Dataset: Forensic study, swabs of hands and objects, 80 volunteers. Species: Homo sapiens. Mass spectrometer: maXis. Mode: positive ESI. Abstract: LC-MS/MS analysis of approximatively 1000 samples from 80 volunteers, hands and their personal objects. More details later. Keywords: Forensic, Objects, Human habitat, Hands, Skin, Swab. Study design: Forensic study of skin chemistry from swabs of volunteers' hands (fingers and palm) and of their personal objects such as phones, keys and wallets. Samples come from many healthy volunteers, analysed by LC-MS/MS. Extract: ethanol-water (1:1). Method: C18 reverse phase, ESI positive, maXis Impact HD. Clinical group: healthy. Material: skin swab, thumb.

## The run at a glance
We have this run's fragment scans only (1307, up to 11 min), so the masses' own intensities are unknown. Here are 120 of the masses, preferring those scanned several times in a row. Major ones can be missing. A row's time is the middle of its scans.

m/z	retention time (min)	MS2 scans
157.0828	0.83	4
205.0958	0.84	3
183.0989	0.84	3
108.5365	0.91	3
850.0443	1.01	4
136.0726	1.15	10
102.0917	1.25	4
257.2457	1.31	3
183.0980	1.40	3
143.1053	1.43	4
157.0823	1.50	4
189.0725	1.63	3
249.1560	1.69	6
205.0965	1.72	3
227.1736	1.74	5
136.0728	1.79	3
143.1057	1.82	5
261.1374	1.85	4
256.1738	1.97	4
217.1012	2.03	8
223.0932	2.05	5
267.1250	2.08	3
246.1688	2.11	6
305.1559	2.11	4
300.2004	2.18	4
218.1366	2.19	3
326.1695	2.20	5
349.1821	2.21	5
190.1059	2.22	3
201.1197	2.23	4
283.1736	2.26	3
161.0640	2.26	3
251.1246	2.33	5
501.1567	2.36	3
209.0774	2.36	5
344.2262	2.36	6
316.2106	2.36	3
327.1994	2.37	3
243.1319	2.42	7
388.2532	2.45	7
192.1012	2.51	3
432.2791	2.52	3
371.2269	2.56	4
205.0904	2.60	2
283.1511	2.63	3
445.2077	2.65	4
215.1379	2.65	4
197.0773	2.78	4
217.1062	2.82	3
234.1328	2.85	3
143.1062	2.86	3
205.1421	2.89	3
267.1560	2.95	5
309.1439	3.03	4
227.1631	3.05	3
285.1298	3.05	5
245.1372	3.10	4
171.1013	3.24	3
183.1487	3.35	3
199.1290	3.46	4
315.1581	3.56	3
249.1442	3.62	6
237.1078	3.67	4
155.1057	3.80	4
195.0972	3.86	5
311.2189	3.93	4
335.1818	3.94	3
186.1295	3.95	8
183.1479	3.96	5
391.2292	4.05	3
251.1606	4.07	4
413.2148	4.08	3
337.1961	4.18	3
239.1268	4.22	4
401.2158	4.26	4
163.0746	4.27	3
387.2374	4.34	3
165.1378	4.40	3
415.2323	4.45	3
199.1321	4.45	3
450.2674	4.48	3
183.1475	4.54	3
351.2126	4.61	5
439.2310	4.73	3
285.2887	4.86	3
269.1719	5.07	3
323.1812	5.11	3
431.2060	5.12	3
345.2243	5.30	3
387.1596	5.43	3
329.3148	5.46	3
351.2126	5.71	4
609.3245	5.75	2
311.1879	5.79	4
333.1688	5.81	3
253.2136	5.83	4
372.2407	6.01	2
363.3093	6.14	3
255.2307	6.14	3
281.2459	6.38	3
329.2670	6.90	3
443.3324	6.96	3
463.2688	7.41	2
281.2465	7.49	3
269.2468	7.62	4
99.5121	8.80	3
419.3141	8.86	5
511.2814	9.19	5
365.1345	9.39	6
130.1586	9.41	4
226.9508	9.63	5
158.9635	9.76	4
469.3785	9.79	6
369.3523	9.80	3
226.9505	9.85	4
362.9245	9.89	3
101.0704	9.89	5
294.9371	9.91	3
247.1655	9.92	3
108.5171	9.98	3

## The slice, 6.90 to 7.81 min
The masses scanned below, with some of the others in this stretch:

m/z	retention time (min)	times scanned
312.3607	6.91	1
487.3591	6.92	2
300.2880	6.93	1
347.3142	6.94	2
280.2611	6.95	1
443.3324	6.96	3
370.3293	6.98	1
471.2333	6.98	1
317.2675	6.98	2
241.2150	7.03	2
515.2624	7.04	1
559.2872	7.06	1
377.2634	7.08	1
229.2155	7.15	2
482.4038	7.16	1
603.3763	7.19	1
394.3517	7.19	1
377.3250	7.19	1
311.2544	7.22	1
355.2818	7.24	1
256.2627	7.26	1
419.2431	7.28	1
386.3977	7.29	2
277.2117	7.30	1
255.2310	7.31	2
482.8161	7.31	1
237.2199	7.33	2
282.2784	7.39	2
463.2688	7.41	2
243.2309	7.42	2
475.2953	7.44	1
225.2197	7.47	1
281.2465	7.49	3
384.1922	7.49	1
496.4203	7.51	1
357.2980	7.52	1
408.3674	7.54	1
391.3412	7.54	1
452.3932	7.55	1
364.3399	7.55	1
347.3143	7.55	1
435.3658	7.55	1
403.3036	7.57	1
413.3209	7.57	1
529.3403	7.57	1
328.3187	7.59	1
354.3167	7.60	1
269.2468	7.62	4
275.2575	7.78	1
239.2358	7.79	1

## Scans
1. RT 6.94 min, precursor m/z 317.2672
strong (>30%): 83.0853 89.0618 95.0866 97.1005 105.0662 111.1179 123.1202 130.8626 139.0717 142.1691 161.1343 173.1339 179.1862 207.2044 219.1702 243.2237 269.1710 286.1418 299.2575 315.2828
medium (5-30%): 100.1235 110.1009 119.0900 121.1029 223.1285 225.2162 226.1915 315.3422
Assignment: Ion formula C18H37O4+; adduct and structure open. Much of the strong signal is not assigned to this ion.

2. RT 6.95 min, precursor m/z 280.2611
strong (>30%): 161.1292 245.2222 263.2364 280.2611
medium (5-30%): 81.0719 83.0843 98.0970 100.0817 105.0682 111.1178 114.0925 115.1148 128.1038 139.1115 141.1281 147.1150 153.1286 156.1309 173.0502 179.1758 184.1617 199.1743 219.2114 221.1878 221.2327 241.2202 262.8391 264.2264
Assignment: A weak lead: FA 18:2 amide, C18H33NO, [M+H]+. Much of the strong signal is not assigned to this ion.

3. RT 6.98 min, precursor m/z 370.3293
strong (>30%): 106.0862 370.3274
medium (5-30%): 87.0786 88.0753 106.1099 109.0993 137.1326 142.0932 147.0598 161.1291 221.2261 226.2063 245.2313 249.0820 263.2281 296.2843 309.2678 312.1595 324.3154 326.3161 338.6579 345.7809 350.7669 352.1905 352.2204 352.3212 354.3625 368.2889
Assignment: Tentative composition C22H44NO3+.

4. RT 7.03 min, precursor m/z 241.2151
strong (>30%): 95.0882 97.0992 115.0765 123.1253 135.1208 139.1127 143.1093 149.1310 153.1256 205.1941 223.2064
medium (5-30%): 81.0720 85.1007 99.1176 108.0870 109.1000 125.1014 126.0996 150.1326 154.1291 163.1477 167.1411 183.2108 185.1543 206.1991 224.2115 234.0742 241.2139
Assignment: Ion formula C15H29O2+; adduct and structure open. A better scan would help confirm this. Much of the strong signal is not assigned to this ion.

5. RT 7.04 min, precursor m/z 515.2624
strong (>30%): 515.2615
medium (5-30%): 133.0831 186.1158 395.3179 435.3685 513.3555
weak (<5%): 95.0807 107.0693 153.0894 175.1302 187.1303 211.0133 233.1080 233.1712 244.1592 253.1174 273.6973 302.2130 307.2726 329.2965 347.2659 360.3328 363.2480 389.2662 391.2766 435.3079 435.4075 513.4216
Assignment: Neutral losses: SO3 to 435.3079. Small ions: 107.0693 C4H11O3+.

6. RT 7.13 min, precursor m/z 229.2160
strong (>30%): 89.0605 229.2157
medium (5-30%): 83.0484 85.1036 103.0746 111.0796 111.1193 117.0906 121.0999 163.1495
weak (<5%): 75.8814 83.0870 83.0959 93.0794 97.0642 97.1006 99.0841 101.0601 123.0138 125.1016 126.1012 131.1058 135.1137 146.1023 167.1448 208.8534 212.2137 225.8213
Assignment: Ion formula C14H29O2+; adduct and structure open. Likely class: Fatty Acyls.
Peak assignments: 229.2157: C14H29O2+ precursor; 131.1058: C7H15O2+ loss of C7H14; 121.0999: C9H13+; 117.0906: C6H13O2+ loss of C8H16; 111.0796: C7H11O+; 103.0746: C5H11O2+ loss of C9H18; 101.0601: C5H9O2+ loss of C9H20; 97.1006: C7H13+ loss of C7H16O2; 97.0642: C6H9O+; 83.0484: C5H7O+
Candidates for C14H28O2 [M+H]+, with the chance of each: 0.09 Myristic acid, CCCCCCCCCCCCCC(=O)O; 0.08 Ethyl dodecanoate, CCCCCCCCCCCC(=O)OCC; 0.06 Dodecyl acetate, CCCCCCCCCCCCOC(C)=O; 0.77 none of these

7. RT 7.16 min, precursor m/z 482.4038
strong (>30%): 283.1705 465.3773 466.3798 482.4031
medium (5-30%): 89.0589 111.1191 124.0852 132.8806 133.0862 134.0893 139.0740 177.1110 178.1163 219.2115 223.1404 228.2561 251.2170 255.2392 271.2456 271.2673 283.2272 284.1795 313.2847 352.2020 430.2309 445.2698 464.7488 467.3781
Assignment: Likely formula C25H52O7 ([M+NH4]+, ion C25H56NO7+). A better scan would help confirm this.
Peak assignments: 482.4031: C25H56NO7+ precursor; 465.3773: C25H53O7+ loss of NH3; 219.2115: C16H27+; 139.0740: C8H11O2+
Candidates for C25H52O7 [M+NH4]+, with the chance of each: 0.27 CCCCCCCCCCCCCOCCOCCOCCOCCOCCOCCO; 0.12 CC(C)CCCCCCCCCCOCCOCCOCCOCCOCCOCCO; 0.61 none of these

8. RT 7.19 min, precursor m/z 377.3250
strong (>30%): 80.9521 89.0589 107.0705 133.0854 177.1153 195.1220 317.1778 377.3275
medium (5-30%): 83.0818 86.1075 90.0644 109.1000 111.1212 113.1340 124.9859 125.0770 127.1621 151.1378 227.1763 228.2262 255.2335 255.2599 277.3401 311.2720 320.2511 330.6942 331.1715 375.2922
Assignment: Tentative composition C21H45O5+. Much of the strong signal is not assigned to this ion.

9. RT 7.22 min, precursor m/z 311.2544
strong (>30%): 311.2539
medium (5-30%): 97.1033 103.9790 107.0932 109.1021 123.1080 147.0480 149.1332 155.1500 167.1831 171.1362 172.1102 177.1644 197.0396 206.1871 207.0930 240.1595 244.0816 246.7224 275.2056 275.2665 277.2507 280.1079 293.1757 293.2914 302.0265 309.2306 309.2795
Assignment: Ion formula C17H36NaO3+; adduct and structure open. Another ion of the same compound would help confirm this.

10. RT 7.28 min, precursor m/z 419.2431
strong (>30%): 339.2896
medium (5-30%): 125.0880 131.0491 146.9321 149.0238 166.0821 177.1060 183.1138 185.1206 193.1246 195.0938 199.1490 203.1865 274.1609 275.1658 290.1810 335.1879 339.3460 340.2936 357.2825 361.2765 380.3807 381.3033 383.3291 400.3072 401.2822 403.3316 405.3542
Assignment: Tentative composition C19H40NaO6S+. Another ion of the same compound would help confirm this.

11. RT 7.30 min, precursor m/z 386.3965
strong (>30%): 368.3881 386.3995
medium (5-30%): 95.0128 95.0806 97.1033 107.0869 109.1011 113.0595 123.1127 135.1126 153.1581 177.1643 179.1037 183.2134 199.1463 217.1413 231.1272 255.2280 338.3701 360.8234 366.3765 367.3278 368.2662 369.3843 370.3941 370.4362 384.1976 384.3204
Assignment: Tentative composition C24H52NO2+. A better scan would help confirm this.

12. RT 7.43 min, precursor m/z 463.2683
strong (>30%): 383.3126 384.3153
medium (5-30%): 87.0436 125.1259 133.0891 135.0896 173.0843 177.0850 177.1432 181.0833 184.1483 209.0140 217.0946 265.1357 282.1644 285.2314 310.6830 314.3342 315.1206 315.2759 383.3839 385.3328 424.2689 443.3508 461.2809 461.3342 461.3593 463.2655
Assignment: Likely formula C21H44O7S ([M+Na]+, ion C21H44NaO7S+).
Peak assignments: 463.2655: C21H44NaO7S+ precursor; 383.3126: C21H44NaO4+ loss of SO3; 87.0436: C4H7O2+
Candidates for C21H44O7S [M+Na]+, with the chance of each: 0.38 2-[2-(2-pentadecoxyethoxy)ethoxy]ethyl hydrogen sulfate, CCCCCCCCCCCCCCCOCCOCCOCCOS(=O)(=O)O; 0.62 none of these

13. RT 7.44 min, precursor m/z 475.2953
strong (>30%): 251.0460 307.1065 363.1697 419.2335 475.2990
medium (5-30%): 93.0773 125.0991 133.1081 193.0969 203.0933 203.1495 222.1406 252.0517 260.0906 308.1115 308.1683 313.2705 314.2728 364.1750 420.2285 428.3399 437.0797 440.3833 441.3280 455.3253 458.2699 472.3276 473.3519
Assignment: Tentative composition C28H44O4P+.
Peak assignments: 475.2990: C28H44O4P+ precursor; 419.2335: C24H36O4P+ loss of C4H8; 363.1697: C20H28O4P+ loss of C8H16; 307.1065: C16H20O4P+ loss of C12H24; 251.0460: C12H12O4P+; 222.1406: C17H18+•; 193.0969: C8H18O3P+
Candidates for C28H43O4P [M+H]+, with the chance of each: 0.19 CC(C)(C)CC(C)(C)c1ccc(OP(=O)(O)Oc2ccc(C(C)(C)CC(C)(C)C)cc2)cc1; 0.11 bis(2,4-ditert-butylphenyl) hydrogen phosphate, CC(C)(C)c1ccc(OP(=O)(O)Oc2ccc(C(C)(C)C)cc2C(C)(C)C)c(C(C)(C)C)c1; 0.05 bis(4-octylphenyl) hydrogen phosphate, CCCCCCCCc1ccc(OP(=O)(O)Oc2ccc(CCCCCCCC)cc2)cc1; 0.65 none of these

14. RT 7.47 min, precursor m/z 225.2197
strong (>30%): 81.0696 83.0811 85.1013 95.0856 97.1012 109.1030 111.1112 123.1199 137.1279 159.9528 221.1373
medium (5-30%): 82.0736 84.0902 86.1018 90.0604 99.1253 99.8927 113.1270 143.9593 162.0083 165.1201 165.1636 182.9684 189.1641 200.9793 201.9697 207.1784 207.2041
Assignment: Tentative composition C15H29O+. Much of the strong signal is not assigned to this ion.

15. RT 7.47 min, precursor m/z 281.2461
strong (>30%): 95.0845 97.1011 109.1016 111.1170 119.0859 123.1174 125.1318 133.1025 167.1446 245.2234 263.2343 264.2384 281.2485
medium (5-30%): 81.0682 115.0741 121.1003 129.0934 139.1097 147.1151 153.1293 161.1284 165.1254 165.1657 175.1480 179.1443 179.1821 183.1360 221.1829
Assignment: Ion formula C18H33O2+; adduct and structure open. A better scan would help confirm this.

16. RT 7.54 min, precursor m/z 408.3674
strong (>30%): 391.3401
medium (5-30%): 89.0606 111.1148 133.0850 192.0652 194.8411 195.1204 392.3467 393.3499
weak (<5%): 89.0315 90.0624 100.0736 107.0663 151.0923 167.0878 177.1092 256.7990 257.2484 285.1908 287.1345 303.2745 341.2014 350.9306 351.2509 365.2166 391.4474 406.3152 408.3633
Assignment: Tentative composition C22H50NO5+. A better scan would help confirm this.
Peak assignments: 408.3633: C22H50NO5+ precursor; 391.3401: C22H47O5+ loss of NH3
Candidates for C22H46O5 [M+NH4]+, with the chance of each: 0.24 2-[2-[2-(2-tetradecoxyethoxy)ethoxy]ethoxy]ethanol, CCCCCCCCCCCCCCOCCOCCOCCOCCO; 0.03 1-[2-[2-[2-(2-heptoxyethoxy)ethoxy]ethoxy]ethoxy]heptane, CCCCCCCOCCOCCOCCOCCOCCCCCCC; 0.73 none of these

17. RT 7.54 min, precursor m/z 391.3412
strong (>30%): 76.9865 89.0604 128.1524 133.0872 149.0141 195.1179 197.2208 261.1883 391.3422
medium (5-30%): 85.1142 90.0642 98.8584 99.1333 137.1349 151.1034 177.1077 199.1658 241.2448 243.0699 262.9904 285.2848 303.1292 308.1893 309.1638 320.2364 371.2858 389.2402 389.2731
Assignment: Tentative composition C22H47O5+. Much of the strong signal is not assigned to this ion.

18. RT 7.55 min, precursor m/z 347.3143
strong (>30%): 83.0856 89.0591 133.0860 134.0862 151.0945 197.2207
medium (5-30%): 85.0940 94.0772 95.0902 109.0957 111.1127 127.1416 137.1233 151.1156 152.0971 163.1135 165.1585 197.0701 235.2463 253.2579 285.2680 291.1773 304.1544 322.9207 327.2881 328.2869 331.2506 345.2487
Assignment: Tentative composition C20H43O4+. Much of the strong signal is not assigned to this ion.

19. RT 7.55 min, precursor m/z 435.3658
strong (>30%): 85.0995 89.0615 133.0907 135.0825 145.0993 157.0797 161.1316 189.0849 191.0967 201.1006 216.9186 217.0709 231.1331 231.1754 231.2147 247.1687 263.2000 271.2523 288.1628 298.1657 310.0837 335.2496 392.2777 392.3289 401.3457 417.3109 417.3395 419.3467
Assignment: Ion formula C24H51O6+; adduct and structure open. A better scan would help confirm this. Much of the strong signal is not assigned to this ion.

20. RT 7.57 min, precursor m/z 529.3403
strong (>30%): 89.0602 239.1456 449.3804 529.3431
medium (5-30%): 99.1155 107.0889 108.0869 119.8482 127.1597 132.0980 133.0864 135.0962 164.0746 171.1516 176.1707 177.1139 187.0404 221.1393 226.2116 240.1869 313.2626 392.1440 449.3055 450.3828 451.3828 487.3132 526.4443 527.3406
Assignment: Small ions: 133.0864 C6H13O3+, 99.1155 C7H15+, 89.0602 C4H9O2+. Possible markers: 133.0864 (polyethylene glycol unit), 89.0602 (polyethylene glycol unit).

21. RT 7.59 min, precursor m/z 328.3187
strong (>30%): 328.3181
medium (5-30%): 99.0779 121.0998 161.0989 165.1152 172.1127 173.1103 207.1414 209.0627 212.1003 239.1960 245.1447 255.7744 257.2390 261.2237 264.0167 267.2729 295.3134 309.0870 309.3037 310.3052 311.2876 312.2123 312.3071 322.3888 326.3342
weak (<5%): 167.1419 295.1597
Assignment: Tentative composition C20H42NO2+.

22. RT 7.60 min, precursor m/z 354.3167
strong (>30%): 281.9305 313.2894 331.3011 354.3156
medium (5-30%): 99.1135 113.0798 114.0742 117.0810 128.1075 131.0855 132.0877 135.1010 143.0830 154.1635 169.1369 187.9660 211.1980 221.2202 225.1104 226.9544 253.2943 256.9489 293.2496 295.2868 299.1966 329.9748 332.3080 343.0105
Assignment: Small ions: 135.1010 C6H15O3+, 131.0855 C10H11+, 128.1075 C7H14NO+.

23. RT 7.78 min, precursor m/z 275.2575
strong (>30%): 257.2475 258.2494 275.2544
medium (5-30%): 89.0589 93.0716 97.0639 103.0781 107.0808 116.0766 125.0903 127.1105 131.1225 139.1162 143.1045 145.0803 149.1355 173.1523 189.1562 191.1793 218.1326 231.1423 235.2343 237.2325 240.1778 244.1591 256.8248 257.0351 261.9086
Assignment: Neutral losses: H2O to 257.2475. Small ions: 89.0589 C4H9O2+.

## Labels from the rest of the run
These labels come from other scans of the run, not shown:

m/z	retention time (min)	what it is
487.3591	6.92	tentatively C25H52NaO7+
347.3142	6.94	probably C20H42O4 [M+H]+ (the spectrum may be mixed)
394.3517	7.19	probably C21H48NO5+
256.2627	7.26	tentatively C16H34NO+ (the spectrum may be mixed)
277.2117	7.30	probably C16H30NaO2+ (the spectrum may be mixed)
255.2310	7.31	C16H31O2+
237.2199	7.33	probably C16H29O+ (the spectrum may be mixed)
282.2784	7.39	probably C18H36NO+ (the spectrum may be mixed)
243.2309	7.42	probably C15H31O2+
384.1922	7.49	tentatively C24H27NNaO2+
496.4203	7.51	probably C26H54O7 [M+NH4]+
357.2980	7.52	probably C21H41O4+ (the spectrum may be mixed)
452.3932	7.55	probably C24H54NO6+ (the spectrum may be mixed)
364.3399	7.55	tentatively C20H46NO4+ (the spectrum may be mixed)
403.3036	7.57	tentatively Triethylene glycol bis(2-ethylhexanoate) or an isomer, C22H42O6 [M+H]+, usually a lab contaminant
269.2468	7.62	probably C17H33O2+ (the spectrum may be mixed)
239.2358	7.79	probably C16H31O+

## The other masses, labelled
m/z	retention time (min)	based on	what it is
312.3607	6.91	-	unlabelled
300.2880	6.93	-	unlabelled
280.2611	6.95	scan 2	tentatively FA 18:2 amide, C18H33NO [M+H]+ (the spectrum may be mixed)
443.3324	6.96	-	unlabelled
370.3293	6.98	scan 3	tentatively C22H44NO3+
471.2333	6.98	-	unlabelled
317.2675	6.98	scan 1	probably C18H37O4+ (the spectrum may be mixed)
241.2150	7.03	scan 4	probably C15H29O2+ (the spectrum may be mixed)
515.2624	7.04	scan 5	unlabelled
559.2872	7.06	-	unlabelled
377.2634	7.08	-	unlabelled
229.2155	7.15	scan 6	C14H29O2+
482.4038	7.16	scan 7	probably C25H52O7 [M+NH4]+
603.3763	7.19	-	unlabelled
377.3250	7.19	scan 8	tentatively C21H45O5+ (the spectrum may be mixed)
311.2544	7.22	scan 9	probably C17H36NaO3+
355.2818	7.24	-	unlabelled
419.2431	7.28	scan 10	tentatively C19H40NaO6S+
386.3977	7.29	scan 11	tentatively C24H52NO2+
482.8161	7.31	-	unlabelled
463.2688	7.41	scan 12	probably C21H44O7S [M+Na]+
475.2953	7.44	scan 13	tentatively C28H44O4P+
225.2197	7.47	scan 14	tentatively C15H29O+ (the spectrum may be mixed)
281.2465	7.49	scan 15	probably C18H33O2+
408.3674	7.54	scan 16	tentatively C22H50NO5+
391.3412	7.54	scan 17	tentatively C22H47O5+ (the spectrum may be mixed)
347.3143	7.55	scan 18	tentatively C20H43O4+ (the spectrum may be mixed)
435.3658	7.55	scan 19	probably C24H51O6+ (the spectrum may be mixed)
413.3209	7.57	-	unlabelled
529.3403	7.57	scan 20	unlabelled
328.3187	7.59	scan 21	tentatively C20H42NO2+
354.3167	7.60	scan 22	unlabelled
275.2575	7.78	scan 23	unlabelled